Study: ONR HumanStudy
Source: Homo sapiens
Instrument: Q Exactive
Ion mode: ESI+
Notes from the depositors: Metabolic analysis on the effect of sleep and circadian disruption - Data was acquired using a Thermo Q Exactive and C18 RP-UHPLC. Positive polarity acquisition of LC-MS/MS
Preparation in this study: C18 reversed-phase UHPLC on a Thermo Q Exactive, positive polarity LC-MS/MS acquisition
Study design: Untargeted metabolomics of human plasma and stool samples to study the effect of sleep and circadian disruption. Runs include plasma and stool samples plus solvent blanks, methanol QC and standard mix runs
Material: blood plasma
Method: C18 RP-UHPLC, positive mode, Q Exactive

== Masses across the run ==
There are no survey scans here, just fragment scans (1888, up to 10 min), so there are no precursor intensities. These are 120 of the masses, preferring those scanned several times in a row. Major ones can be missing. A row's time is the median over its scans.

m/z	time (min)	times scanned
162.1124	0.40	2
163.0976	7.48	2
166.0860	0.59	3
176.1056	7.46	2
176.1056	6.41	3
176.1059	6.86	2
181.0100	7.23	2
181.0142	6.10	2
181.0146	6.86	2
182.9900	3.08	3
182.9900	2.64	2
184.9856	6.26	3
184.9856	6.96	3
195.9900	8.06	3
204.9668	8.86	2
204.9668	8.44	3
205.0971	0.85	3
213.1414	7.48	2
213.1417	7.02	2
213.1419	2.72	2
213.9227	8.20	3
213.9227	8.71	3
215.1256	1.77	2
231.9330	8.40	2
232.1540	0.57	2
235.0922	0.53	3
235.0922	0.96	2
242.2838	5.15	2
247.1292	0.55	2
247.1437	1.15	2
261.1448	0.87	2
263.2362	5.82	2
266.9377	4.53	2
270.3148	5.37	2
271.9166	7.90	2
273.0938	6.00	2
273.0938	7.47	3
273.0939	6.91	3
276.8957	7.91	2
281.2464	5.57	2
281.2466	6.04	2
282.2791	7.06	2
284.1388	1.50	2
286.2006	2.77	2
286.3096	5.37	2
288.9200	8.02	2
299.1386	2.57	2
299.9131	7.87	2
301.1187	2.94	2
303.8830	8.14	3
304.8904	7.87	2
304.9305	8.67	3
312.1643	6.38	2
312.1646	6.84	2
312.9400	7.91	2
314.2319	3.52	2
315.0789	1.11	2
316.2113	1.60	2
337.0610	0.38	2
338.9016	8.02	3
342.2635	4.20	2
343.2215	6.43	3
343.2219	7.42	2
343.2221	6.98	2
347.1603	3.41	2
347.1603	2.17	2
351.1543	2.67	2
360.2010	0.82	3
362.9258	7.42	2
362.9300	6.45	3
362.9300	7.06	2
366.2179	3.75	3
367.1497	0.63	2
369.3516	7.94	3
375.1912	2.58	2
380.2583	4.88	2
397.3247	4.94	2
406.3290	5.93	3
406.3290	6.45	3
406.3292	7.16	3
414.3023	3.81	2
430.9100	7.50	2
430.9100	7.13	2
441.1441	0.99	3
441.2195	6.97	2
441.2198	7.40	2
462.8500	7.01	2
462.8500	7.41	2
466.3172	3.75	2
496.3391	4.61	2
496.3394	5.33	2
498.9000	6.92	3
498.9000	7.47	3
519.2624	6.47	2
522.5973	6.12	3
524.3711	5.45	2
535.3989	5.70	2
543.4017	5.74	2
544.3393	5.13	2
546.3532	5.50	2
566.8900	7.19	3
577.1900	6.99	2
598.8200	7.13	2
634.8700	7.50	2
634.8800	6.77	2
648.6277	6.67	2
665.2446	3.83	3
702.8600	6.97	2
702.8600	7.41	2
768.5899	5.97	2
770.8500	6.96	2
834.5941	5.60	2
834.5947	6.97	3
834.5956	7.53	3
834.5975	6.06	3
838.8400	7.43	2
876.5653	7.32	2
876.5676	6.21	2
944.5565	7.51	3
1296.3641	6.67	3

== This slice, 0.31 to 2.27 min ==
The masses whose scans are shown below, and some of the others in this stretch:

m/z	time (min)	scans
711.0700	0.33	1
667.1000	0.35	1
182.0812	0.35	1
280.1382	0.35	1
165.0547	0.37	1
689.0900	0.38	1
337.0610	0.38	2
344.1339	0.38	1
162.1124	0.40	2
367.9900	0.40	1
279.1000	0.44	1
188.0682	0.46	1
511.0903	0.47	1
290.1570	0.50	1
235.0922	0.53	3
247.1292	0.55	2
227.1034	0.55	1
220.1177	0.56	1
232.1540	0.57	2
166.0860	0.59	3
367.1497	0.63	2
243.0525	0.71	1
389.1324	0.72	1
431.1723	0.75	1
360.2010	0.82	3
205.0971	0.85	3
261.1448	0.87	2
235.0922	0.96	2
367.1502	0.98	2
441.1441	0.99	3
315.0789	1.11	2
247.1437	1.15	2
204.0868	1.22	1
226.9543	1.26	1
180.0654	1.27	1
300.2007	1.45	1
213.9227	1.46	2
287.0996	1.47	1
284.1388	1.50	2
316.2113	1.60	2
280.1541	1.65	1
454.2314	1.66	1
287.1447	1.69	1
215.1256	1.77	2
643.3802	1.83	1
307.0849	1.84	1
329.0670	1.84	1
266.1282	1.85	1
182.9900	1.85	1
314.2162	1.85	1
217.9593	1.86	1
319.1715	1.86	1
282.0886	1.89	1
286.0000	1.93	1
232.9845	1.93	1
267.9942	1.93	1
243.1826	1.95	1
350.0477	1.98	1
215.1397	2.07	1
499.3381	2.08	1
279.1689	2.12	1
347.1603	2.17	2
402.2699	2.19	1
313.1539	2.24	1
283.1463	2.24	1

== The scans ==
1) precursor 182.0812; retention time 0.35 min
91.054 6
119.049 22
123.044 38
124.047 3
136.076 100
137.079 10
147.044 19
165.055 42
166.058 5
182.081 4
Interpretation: [M+H]+, C9H11NO3, NC(Cc1ccc(O)cc1)C(=O)O, Tyrosine [level 2]. Belongs to Organic acids and derivatives / Carboxylic acids and derivatives.
Peaks:
  91.054 C7H7+ (loss of C2H5NO3)
  119.049 C8H7O+ (loss of CH5NO2)
  123.044 C7H7O2+ (loss of C2H5NO)
  136.076 C8H10NO+ (loss of CH2O2)
  147.044 C9H7O2+ (loss of H2O + NH3)
  165.055 C9H9O3+ (loss of NH3)
  182.081 precursor

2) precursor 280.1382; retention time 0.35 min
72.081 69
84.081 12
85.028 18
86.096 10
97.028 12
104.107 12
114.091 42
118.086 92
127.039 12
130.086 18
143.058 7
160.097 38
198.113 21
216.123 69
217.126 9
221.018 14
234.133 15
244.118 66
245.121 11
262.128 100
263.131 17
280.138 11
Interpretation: Likely formula C11H21NO7 ([M+H]+, ion C11H22NO7+). Confidence 0.98. Class: Carboxylic acids and derivatives.
Chance of each structure for C11H21NO7 [M+H]+:
  CC(C)C(NC(C=O)C(O)C(O)C(O)CO)C(=O)O: 15%
  N-(1-deoxy-fructopyranos-1-yl)-valine betaine, CC(C)C(NCC1(O)OCC(O)C(O)C1O)C(=O)O: 10%
  CC(C)C(NCC(=O)C(O)C(O)C(O)CO)C(=O)O: 7%
  N-(1-Deoxy-1-fructosyl)valine, CC(C)C(NCC1(O)OC(CO)C(O)C1O)C(=O)O: 5%
  CC(C)C(NC1OC(CO)C(O)C(O)C1O)C(=O)O: 4%
  not listed: 59%
Peaks:
  72.081 C4H10N+
  84.081 C5H10N+
  85.028 C4H5O2+
  86.096 C5H12N+
  97.028 C5H5O2+
  104.107 C5H14NO+
  114.091 C6H12NO+
  118.086 C5H12NO2+
  127.039 C6H7O3+
  130.086 C6H12NO2+
  160.097 C7H14NO3+
  198.113 C10H16NO3+
  216.123 C10H18NO4+ (loss of CH2O2 + H2O)
  234.133 C10H20NO5+ (loss of CH2O2)
  244.118 C11H18NO5+ (loss of 2 H2O)
  262.128 C11H20NO6+ (loss of H2O)
  280.138 precursor

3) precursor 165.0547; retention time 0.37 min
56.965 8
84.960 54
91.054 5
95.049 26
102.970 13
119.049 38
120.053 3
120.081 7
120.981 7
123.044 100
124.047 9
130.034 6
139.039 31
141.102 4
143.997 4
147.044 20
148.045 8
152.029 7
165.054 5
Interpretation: Comes out with scan 1, and the two masses fit one molecule, C9H11NO3, as [M+H]+ there and [M+H-NH3]+ here. So this ion is probably C9H9O3+.
Peaks:
  91.054 C7H7+ (loss of C2H2O3)
  95.049 C6H7O+ (loss of C3H2O2)
  119.049 C8H7O+ (loss of CH2O2)
  123.044 C7H7O2+ (loss of C2H2O)
  139.039 C7H7O3+ (loss of C2H2)
  147.044 C9H7O2+ (loss of H2O)
  165.054 precursor

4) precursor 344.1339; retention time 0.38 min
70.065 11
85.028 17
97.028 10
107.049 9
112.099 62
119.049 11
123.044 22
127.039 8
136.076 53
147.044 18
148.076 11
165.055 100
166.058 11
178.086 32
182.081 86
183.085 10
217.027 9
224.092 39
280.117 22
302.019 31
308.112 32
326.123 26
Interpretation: Likely formula C15H21NO8 ([M+H]+, ion C15H22NO8+). Confidence 0.99. Class: Carboxylic acids and derivatives.
Chance of each structure for C15H21NO8 [M+H]+:
  O=C(O)C(Cc1ccc(O)cc1)NC1OC(CO)C(O)C(O)C1O: 15%
  N-(1-deoxy-fructopyranos-1-yl)-tyrosine betaine, O=C(O)C(Cc1ccc(O)cc1)NCC1(O)OCC(O)C(O)C1O: 5%
  N-Fructosyl tyrosine, O=C(O)C(Cc1ccc(O)cc1)NCC1(O)OC(CO)C(O)C1O: 3%
  O=C(O)C(Cc1ccc(O)cc1)NC1(CO)OC(CO)C(O)C1O: 3%
  not listed: 74%
Peaks:
  70.065 C4H8N+
  85.028 C4H5O2+
  97.028 C5H5O2+
  107.049 C7H7O+
  119.049 C8H7O+
  123.044 C7H7O2+
  127.039 C6H7O3+
  136.076 C8H10NO+
  147.044 C9H7O2+
  148.076 C9H10NO+
  165.055 C9H9O3+
  178.086 C10H12NO2+
  182.081 C9H12NO3+
  224.092 C11H14NO4+
  280.117 C14H18NO5+ (loss of CH2O2 + H2O)
  308.112 C15H18NO6+ (loss of 2 H2O)
  326.123 C15H20NO7+ (loss of H2O)

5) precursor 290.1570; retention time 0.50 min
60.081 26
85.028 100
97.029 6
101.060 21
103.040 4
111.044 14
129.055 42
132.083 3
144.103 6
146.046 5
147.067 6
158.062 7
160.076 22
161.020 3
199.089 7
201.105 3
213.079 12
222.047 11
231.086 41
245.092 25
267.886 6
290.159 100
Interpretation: Low-mass fragments fit 85.028 C4H5O2+, 60.081 C3H10N+. Commonly read as 85.028 (the acylcarnitine marker), though other structures fit.

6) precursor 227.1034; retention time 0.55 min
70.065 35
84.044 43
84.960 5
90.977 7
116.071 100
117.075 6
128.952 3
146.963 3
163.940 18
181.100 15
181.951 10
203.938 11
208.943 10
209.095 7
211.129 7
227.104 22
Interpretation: Tentatively PyroGlu-Pro, O=C1CCC(C(=O)N2CCCC2C(=O)O)N1 or a related isomer (C10H14N2O4, [M+H]+). Confidence 0.53. Class: Carboxylic acids and derivatives.
Chance of each structure:
  PyroGlu-Pro, O=C1CCC(C(=O)N2CCCC2C(=O)O)N1 as [M+H]+: 14%
  CC1=NC(C(=O)N2CCCC2C(=O)O)CO1 as [M+H]+: 5%
  Glu-Pro, NC(CCC(=O)O)C(=O)N1CCCC1C(=O)O as [M+H-H2O]+: 5%
  not listed: 76%
Peaks:
  70.065 C4H8N+
  84.044 C4H6NO+
  116.071 C5H10NO2+
  227.104 precursor

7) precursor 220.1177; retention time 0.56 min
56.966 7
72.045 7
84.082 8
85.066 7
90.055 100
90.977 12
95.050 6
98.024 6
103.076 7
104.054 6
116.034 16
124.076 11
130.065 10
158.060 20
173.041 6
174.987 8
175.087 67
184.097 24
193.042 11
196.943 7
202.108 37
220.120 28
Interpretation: C9H17NO5, seen as [M+H]+; assigned to pantothenic acid, CC(C)(CO)C(O)C(=O)NCCC(=O)O. Confidence 0.93.
Chance of each structure for C9H17NO5 [M+H]+:
  pantothenic acid, CC(C)(CO)C(O)C(=O)NCCC(=O)O: 93%
  not listed: 7%
Peaks:
  72.045 C3H6NO+
  84.082 C5H10N+
  85.066 C5H9O+
  90.055 C3H8NO2+
  95.050 C6H7O+
  98.024 C4H4NO2+
  116.034 C4H6NO3+ from *C(=O)NCCC(=O)O
  124.076 C7H10NO+
  130.065 C9H8N+
  184.097 C9H14NO3+ (loss of 2 H2O)
  202.108 C9H16NO4+ (loss of H2O)
  220.120 precursor

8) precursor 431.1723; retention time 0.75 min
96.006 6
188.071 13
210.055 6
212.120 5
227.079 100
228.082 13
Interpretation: Ion formula C22H24N4NaO4+; adduct and structure open. Confidence 0.98.
Peaks:
  96.006 C2H3NNaO2+
  188.071 C11H10NO2+
  210.055 C13H8NO2+

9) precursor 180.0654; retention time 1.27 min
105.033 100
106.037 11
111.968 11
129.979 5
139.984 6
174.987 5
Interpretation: Ion formula C9H10NO3+; adduct and structure open. Confidence 1.00. Class: Benzene and substituted derivatives.
Peaks:
  105.033 C7H5O+ (loss of C2H5NO2)

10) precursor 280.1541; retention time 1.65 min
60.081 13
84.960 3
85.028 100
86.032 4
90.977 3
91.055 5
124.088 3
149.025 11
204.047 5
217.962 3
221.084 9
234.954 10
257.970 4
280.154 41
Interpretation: Ion formula C15H22NO4+; adduct and structure open. Confidence 1.00.
Peaks:
  60.081 C3H10N+
  85.028 C4H5O2+
  91.055 C7H7+
  280.154 precursor

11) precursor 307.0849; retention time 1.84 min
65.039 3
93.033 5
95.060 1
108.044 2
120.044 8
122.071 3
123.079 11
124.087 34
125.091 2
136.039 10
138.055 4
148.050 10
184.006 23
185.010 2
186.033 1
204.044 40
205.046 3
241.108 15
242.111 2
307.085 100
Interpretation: Likely Cc1cc(C)nc(NS(=O)(=O)c2ccc(NC=O)cc2)n1 (C13H14N4O3S, [M+H]+). Confidence 0.73. Class: Benzene and substituted derivatives.
Chance of each structure for C13H14N4O3S [M+H]+:
  Cc1cc(C)nc(NS(=O)(=O)c2ccc(NC=O)cc2)n1: 73%
  not listed: 27%
Peaks:
  65.039 C5H5+
  93.033 C6H5O+
  108.044 C6H6NO+
  120.044 C7H6NO+ from *c1ccc(NC=O)cc1
  122.071 C6H8N3+ from *Nc1nc(C)cc(C)n1
  123.079 C6H9N3+•
  124.087 C6H10N3+ from *Nc1nc(C)cc(C)n1
  136.039 C7H6NO2+
  138.055 C7H8NO2+
  148.050 C7H6N3O+
  184.006 C7H6NO3S+ from *S(=O)(=O)c1ccc(NC=O)cc1
  204.044 C6H10N3O3S+
  241.108 C13H13N4O+ (loss of H2O2S)
  307.085 precursor

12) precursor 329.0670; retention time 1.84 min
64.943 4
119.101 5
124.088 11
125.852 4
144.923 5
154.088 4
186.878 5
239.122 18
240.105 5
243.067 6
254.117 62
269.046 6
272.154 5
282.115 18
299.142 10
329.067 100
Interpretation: Appears at about the same time as scan 11, and together they fit one molecule, C13H14N4O3S, as [M+H]+ there and [M+Na]+ here. The ion is then C13H14N4NaO3S+.

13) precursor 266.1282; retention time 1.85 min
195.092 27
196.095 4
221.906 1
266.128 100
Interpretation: Likely formula C16H15N3O ([M+H]+, ion C16H16N3O+). Confidence 0.73.
Peaks:
  195.092 C13H11N2+ (loss of C3H5NO)
  266.128 precursor

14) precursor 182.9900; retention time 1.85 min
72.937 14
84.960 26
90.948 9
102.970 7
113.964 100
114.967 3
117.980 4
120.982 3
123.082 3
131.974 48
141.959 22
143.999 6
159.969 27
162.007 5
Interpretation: Likely inorganic or metal-containing ion. Confidence 0.80.

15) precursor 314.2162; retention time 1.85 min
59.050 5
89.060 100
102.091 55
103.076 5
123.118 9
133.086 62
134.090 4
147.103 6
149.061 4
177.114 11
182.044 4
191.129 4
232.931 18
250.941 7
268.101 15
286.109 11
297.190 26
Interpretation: Ion formula C13H32NO7+; adduct and structure open. Confidence 1.00. Class: Organooxygen compounds.
Peaks:
  59.050 C3H7O+
  89.060 C4H9O2+
  103.076 C5H11O2+
  123.118 C9H15+
  133.086 C6H13O3+
  297.190 C13H29O7+ (loss of NH3)

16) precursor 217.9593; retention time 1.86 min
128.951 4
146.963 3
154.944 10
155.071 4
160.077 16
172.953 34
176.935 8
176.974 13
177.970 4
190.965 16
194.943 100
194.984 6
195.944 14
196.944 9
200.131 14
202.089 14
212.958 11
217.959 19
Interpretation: Likely inorganic or metal-containing ion. Confidence 0.80.

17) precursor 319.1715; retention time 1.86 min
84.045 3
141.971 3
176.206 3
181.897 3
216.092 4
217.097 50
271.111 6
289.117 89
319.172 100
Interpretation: Ion formula C13H28NaO7+; adduct and structure open. This ion alone may not settle the call. Much of the strong signal is not assigned to this ion.

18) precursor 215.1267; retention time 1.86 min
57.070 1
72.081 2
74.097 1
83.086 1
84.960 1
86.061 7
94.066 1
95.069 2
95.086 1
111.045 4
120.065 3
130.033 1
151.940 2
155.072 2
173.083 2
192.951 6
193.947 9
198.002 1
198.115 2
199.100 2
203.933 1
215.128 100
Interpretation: Low-mass fragments fit 111.045 C6H7O2+, 95.086 C7H11+, 94.066 C6H8N+, 83.086 C6H11+, 74.097 C4H12N+, 72.081 C4H10N+, 57.070 C4H9+.

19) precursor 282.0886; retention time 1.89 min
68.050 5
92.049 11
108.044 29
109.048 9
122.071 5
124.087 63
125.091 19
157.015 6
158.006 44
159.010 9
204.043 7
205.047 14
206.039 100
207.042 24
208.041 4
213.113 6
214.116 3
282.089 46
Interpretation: Low-mass fragments fit 92.049 C6H6N+, 68.050 C4H6N+.

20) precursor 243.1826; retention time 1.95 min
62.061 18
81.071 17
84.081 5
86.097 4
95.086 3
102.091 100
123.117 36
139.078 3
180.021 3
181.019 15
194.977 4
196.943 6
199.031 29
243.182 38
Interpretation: Formula candidates: C11H23N4O2+ 0.11. Low-mass fragments fit 123.117 C9H15+, 81.071 C6H9+, 62.061 C2H8NO+.

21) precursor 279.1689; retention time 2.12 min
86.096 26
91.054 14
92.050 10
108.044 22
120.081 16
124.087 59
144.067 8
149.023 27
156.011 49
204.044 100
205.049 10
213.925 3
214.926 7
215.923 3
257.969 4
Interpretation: Ion formula probably C15H23N2O3+.

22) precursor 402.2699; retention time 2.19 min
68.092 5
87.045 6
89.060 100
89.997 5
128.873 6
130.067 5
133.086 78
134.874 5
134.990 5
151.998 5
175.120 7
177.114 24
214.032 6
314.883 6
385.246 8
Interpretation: Ion formula C17H40NO9+; adduct and structure open. Confidence 0.99. Class: Organooxygen compounds.
Peaks:
  87.045 C4H7O2+
  89.060 C4H9O2+
  133.086 C6H13O3+
  177.114 C11H15NO+•

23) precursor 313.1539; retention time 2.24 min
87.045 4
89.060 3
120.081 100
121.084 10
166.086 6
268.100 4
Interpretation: Phe-Phe, NC(Cc1ccccc1)C(=O)NC(Cc1ccccc1)C(=O)O or a close isomer (C18H20N2O3, [M+H]+). Confidence 0.93. Class: Carboxylic acids and derivatives.
Peaks:
  87.045 C4H7O2+
  120.081 C8H10N+
  166.086 C9H12NO2+

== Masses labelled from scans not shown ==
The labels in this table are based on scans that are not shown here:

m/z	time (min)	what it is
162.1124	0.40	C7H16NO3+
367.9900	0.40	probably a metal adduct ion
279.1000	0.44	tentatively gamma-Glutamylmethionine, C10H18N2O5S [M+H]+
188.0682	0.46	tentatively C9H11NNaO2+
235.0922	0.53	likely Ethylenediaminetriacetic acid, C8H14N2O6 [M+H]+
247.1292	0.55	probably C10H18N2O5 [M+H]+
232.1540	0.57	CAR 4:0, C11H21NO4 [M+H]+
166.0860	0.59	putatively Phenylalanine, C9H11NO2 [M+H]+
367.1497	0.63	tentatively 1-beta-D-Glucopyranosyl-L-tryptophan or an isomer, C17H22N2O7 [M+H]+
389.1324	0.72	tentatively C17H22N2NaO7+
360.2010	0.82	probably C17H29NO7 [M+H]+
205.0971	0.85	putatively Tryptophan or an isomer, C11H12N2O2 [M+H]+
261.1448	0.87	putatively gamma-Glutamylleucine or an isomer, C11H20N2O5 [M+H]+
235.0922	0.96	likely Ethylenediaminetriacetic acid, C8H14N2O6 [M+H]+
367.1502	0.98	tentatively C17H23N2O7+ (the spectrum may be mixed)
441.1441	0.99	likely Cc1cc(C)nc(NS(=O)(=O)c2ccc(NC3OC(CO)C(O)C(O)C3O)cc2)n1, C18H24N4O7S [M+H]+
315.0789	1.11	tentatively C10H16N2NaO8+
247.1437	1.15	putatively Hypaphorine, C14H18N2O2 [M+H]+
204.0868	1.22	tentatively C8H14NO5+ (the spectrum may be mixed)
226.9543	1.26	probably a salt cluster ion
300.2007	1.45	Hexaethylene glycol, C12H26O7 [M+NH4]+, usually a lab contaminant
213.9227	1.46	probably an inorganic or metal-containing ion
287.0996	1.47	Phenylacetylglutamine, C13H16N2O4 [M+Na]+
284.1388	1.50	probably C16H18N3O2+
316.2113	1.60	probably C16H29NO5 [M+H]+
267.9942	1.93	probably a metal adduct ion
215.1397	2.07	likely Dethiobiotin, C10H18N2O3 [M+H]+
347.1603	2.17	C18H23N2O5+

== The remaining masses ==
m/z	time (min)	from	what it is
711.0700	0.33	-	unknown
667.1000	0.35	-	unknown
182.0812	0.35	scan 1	putatively Tyrosine, C9H11NO3 [M+H]+
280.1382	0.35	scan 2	probably C11H21NO7 [M+H]+
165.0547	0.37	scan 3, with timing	probably [M+H-NH3]+ of the molecule that gives 182.0812 (putatively Tyrosine)
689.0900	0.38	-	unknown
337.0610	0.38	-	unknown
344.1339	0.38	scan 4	probably C15H21NO8 [M+H]+
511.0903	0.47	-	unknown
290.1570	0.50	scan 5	unknown
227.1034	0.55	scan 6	tentatively PyroGlu-Pro or an isomer, C10H14N2O4 [M+H]+
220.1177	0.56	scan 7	pantothenic acid, C9H17NO5 [M+H]+
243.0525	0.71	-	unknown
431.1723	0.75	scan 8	C22H24N4NaO4+
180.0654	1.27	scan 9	C9H10NO3+
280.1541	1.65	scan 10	C15H22NO4+
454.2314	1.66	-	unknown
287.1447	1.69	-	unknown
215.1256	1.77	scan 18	unknown
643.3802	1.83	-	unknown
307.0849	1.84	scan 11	likely Cc1cc(C)nc(NS(=O)(=O)c2ccc(NC=O)cc2)n1, C13H14N4O3S [M+H]+
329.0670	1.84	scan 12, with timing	probably [M+Na]+ of the molecule that gives 307.0849 (likely Cc1cc(C)nc(NS(=O)(=O)c2ccc(NC=O)cc2)n1)
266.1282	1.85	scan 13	probably C16H15N3O [M+H]+
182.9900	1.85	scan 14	probably an inorganic or metal-containing ion
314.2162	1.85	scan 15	C13H32NO7+
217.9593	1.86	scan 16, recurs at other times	probably an inorganic or metal-containing ion (perhaps background, or a peak's tail)
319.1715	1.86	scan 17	probably C13H28NaO7+ (the spectrum may be mixed)
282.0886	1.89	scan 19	unknown
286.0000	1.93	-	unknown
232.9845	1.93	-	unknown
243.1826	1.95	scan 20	unknown
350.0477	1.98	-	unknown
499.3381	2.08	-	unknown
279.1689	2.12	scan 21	tentatively C15H23N2O3+
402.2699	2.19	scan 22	C17H40NO9+
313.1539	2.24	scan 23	Phe-Phe or an isomer, C18H20N2O3 [M+H]+
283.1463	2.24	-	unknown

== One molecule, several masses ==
- At 0.35 min, 2 masses probably come from one molecule, putatively Tyrosine (C9H11NO3): 182.0812 [M+H]+ and 165.0547 [M+H-NH3]+.
- At 1.84 min, 2 masses probably come from one molecule, likely Cc1cc(C)nc(NS(=O)(=O)c2ccc(NC=O)cc2)n1 (C13H14N4O3S): 307.0849 [M+H]+ and 329.0670 [M+Na]+.